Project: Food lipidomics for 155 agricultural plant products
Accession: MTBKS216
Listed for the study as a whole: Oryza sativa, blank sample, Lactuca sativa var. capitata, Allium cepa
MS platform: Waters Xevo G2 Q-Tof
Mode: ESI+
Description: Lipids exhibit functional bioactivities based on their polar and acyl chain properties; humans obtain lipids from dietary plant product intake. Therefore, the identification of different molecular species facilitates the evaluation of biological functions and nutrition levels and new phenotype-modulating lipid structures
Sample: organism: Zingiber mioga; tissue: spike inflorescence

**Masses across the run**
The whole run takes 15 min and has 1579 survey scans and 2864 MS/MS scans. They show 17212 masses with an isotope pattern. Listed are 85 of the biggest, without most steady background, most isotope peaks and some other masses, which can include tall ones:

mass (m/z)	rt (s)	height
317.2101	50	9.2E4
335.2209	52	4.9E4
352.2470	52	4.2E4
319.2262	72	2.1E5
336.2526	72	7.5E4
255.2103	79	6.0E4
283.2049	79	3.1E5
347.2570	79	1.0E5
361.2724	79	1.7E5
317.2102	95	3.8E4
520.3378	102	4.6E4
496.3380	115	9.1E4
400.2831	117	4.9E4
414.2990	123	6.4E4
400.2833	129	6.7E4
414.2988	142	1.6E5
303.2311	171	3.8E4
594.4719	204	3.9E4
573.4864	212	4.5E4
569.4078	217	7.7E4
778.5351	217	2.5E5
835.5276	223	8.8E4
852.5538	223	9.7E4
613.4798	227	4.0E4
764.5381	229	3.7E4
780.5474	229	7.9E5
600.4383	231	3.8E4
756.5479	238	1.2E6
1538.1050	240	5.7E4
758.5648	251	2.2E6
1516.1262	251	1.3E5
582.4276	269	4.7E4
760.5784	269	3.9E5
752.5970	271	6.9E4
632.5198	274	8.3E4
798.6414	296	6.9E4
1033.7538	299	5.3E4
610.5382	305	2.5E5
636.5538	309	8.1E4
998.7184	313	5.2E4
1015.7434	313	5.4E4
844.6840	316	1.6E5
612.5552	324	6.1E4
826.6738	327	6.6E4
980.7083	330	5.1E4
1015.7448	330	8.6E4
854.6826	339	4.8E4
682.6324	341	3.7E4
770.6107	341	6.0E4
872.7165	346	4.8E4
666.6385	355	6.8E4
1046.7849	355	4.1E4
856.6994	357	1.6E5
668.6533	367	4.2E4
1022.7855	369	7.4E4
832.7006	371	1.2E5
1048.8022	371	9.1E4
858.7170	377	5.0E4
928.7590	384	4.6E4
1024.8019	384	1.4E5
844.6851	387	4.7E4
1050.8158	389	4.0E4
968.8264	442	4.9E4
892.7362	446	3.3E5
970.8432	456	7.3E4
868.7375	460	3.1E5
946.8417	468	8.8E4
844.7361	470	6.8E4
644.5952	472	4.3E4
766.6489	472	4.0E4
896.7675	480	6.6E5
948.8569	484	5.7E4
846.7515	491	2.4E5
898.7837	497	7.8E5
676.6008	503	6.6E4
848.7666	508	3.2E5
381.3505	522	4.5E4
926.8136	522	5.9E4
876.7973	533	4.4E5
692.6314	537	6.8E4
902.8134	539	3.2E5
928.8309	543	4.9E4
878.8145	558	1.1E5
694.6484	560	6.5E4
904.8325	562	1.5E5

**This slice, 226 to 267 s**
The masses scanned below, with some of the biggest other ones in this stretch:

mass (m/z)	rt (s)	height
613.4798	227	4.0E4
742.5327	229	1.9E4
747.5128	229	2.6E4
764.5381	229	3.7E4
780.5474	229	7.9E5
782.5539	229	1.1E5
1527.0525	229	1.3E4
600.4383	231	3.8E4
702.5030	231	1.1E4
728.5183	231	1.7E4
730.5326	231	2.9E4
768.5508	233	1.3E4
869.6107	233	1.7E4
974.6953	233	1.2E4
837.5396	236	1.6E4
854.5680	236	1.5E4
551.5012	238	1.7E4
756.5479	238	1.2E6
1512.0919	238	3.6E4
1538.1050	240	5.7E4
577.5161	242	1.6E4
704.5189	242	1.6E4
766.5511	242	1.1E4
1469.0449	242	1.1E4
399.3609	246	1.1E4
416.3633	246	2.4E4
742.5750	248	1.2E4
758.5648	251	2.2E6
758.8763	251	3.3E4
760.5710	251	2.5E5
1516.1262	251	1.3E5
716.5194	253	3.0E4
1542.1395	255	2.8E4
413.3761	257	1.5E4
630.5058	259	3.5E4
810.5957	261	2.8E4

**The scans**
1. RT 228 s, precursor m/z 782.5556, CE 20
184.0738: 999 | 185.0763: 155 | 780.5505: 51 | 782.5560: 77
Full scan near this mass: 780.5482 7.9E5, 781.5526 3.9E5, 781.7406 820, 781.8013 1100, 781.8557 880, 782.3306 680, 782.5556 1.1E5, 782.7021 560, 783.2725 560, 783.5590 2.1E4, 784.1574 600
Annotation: Probably PC 36:5, C44H78NO8P, as [M+H]+. What was isolated is the M+2 isotope of that ion. Estimated probability 0.89.

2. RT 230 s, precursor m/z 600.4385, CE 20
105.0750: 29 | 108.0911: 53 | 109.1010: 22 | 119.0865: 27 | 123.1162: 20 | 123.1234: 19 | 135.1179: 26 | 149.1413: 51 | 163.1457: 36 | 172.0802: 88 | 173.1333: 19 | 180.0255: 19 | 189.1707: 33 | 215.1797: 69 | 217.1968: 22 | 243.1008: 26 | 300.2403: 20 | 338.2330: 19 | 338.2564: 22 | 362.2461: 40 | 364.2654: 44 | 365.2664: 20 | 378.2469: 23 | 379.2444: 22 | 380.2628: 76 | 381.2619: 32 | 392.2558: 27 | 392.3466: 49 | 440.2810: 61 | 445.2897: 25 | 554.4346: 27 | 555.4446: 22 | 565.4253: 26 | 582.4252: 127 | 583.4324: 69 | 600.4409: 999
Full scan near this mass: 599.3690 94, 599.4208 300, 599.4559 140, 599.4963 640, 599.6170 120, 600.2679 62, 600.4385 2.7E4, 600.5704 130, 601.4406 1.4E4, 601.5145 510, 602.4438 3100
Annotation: Mass differences fit CH2O2 to 554.4346. By mass alone: 173.1333 C13H17+, 123.1162 C9H15+, 119.0865 C9H11+, 109.1010 C8H13+.

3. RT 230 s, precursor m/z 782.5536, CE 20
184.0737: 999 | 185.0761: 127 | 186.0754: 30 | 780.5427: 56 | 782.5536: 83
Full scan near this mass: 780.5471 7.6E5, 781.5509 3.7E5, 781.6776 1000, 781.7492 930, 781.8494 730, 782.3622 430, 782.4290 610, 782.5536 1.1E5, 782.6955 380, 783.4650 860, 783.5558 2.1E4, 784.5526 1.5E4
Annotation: Probably PC 36:5, C44H78NO8P, as [M+H]+. What was isolated is the M+2 isotope of that ion. Estimated probability 0.88.

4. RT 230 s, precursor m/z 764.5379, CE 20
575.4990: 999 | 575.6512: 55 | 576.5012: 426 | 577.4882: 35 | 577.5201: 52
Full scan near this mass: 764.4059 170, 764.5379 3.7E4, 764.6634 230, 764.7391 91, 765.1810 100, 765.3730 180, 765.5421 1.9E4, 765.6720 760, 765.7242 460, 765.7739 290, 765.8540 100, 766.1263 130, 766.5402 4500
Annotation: Tentative composition C40H79NO10P+.

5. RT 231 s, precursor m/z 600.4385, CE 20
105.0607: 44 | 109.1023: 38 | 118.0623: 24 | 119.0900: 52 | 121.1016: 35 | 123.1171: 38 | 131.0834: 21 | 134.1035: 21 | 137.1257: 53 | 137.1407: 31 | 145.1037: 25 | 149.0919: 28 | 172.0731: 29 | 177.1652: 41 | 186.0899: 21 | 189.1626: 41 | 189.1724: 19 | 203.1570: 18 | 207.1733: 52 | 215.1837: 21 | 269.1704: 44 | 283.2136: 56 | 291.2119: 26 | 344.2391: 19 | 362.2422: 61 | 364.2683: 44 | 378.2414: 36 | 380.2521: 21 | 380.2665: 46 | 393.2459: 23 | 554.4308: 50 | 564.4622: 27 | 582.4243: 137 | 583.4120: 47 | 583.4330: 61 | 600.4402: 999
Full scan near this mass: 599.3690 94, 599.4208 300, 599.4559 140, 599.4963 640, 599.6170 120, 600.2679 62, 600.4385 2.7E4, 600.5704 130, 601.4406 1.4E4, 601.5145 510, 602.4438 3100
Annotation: Mass differences fit NH3 to 583.4120, HCl to 564.4622. By mass alone: 149.0919 C5H13N2O3+, 123.1171 C9H15+, 121.1016 C9H13+.

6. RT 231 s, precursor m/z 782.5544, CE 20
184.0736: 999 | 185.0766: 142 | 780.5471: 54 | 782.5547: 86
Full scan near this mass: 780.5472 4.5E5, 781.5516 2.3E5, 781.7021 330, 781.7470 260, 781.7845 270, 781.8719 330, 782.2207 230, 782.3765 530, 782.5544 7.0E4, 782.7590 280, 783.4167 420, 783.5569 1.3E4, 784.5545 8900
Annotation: Probably PC 36:5, C44H78NO8P, as [M+H]+. What was isolated is the M+2 isotope of that ion. Estimated probability 0.88.

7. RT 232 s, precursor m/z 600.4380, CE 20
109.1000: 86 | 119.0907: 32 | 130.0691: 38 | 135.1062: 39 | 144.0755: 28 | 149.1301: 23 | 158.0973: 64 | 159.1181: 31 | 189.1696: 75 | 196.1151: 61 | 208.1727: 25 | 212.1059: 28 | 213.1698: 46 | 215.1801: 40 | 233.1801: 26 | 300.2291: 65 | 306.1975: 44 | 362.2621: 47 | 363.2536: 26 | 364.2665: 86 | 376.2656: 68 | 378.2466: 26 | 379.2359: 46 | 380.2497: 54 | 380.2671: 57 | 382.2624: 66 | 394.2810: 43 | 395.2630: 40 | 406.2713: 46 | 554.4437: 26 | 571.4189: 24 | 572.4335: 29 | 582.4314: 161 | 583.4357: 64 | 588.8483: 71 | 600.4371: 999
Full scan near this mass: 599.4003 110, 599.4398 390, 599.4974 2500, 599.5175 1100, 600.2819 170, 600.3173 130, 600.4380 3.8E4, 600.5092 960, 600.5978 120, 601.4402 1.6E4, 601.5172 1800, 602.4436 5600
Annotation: Mass differences fit H2O to 582.4314. By mass alone: 158.0973 C11H12N+.

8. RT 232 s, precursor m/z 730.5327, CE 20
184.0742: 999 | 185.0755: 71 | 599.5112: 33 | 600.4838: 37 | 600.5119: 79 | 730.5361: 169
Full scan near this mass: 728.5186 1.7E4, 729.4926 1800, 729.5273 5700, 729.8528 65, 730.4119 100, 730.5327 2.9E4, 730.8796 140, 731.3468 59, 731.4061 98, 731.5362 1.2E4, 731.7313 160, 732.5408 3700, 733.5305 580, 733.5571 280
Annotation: [M+H]+ of PC 32:2, C40H76NO8P (rule-based lipid annotation). Sum composition; the individual chains are not resolved.
Peak formulas, by exact mass: 184.0742 C5H15NO4P+; 600.5119 C35H71NO4P+; 730.5361 C40H77NO8P+ (precursor)

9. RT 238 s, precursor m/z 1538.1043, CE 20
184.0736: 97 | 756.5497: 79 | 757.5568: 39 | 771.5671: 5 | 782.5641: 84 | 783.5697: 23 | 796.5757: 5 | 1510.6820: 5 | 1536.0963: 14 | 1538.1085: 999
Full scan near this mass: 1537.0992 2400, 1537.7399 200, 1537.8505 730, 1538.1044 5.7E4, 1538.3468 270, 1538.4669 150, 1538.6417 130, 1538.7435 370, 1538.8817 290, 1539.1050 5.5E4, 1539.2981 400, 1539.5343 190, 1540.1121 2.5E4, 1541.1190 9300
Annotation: Composition C84H160N2NaO16P2+; not identified further. Another ion of the same compound would help confirm this.

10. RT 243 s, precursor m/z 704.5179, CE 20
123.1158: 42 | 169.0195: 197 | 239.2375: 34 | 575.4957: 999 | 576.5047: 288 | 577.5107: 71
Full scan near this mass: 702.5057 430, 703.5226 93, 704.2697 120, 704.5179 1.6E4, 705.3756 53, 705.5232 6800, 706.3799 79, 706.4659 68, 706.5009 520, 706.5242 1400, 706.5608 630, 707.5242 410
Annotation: C38H75NO8P+; most likely C38H71O8P as [M+NH4]+. No structure assigned. Estimated probability 0.96. Class: Glycerophospholipids.

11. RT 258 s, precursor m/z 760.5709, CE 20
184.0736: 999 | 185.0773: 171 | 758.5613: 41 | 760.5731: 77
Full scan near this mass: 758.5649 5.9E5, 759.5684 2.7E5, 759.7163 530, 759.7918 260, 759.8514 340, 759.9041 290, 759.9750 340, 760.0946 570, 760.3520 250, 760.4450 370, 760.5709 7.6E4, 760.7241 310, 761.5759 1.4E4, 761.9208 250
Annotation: Probably PC 34:2, C42H80NO8P, as [M+H]+. What was isolated is the M+2 isotope of that ion. Estimated probability 0.87.

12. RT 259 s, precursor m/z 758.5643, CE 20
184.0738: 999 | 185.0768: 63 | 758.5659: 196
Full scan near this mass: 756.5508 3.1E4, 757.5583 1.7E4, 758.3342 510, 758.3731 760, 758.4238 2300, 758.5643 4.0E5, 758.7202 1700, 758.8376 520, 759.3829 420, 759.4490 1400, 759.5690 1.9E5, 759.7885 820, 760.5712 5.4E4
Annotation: Tentatively the lipid PC 34:2 (C42H80NO8P, [M+H]+). Estimated probability 0.54.
Peak formulas, by exact mass: 184.0738 C5H15NO4P+; 758.5659 C42H81NO8P+ (precursor)

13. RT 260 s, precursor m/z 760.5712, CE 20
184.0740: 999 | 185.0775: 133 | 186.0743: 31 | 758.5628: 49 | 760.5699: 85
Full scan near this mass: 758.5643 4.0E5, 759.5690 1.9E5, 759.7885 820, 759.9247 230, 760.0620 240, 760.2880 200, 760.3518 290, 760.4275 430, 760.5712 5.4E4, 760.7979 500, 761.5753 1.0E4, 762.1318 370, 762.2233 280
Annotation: Probably PC 34:2, C42H80NO8P, as [M+H]+. What was isolated is the M+2 isotope of that ion. Estimated probability 0.88.

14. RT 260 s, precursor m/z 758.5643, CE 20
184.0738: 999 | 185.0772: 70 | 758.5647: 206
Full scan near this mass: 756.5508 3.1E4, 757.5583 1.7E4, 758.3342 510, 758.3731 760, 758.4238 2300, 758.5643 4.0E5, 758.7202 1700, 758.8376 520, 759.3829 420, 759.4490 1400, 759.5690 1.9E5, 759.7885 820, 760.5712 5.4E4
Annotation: Tentatively the lipid PC 34:2 (C42H80NO8P, [M+H]+). Estimated probability 0.54.
Peak formulas, by exact mass: 184.0738 C5H15NO4P+; 758.5647 C42H81NO8P+ (precursor)

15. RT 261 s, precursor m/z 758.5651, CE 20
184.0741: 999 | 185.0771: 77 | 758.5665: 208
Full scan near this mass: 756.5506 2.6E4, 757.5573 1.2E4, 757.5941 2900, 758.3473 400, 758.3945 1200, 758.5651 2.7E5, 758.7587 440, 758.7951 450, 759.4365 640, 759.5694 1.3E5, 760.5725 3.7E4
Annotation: Tentatively the lipid PC 34:2 (C42H80NO8P, [M+H]+). Estimated probability 0.54.
Peak formulas, by exact mass: 184.0741 C5H15NO4P+; 758.5665 C42H81NO8P+ (precursor)

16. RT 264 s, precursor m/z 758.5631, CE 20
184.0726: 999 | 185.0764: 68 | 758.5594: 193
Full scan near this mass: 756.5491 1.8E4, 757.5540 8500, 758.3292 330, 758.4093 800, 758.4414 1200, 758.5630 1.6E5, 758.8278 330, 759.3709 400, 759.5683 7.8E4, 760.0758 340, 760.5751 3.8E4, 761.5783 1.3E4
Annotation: Probably PC 34:2, C42H80NO8P, as [M+H]+. Estimated probability 0.70.
Peak formulas, by exact mass: 184.0726 C5H15NO4P+

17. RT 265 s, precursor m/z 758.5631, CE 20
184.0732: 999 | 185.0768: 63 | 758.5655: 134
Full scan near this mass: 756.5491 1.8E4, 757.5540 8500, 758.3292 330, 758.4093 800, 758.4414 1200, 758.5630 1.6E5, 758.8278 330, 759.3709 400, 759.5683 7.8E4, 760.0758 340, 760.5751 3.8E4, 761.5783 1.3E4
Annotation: Tentatively the lipid PC 34:2 (C42H80NO8P, [M+H]+). Estimated probability 0.54.
Peak formulas, by exact mass: 184.0732 C5H15NO4P+; 758.5655 C42H81NO8P+ (precursor)

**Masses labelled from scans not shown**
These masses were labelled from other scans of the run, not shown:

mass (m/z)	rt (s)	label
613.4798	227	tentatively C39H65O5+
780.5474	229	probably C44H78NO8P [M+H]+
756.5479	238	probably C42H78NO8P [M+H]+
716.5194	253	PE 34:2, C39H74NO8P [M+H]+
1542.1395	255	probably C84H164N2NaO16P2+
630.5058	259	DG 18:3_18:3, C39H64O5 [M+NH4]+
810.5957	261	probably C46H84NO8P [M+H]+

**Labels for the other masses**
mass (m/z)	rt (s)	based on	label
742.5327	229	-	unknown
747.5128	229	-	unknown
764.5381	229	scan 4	tentatively C40H79NO10P+
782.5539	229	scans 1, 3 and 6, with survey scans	probably an isotope peak of 780.5474
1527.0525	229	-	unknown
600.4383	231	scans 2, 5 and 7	unknown
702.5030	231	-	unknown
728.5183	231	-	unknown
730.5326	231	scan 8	PC 32:2, C40H76NO8P [M+H]+
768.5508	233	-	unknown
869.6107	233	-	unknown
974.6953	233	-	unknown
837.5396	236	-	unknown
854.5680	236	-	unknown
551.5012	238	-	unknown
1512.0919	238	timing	probably [2M+H]+ of the molecule that gives 756.5479 (C42H78NO8P)
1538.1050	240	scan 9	probably C84H160N2NaO16P2+
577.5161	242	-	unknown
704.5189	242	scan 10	probably C38H71O8P [M+NH4]+
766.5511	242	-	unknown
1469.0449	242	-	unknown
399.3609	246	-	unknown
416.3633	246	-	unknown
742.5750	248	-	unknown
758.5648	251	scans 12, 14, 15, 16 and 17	likely PC 34:2, C42H80NO8P [M+H]+
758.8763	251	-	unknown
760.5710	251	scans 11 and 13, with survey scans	probably an isotope peak of 758.5648
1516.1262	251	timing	probably [2M+H]+ of the molecule that gives 758.5648 (likely PC 34:2)
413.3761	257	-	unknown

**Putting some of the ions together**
- At 238 s, 2 masses probably come from one molecule, C42H78NO8P: 756.5479 [M+H]+ and 1512.0919 [2M+H]+.
- At 251 s, 2 masses probably come from one molecule, likely PC 34:2 (C42H80NO8P): 758.5648 [M+H]+ and 1516.1262 [2M+H]+.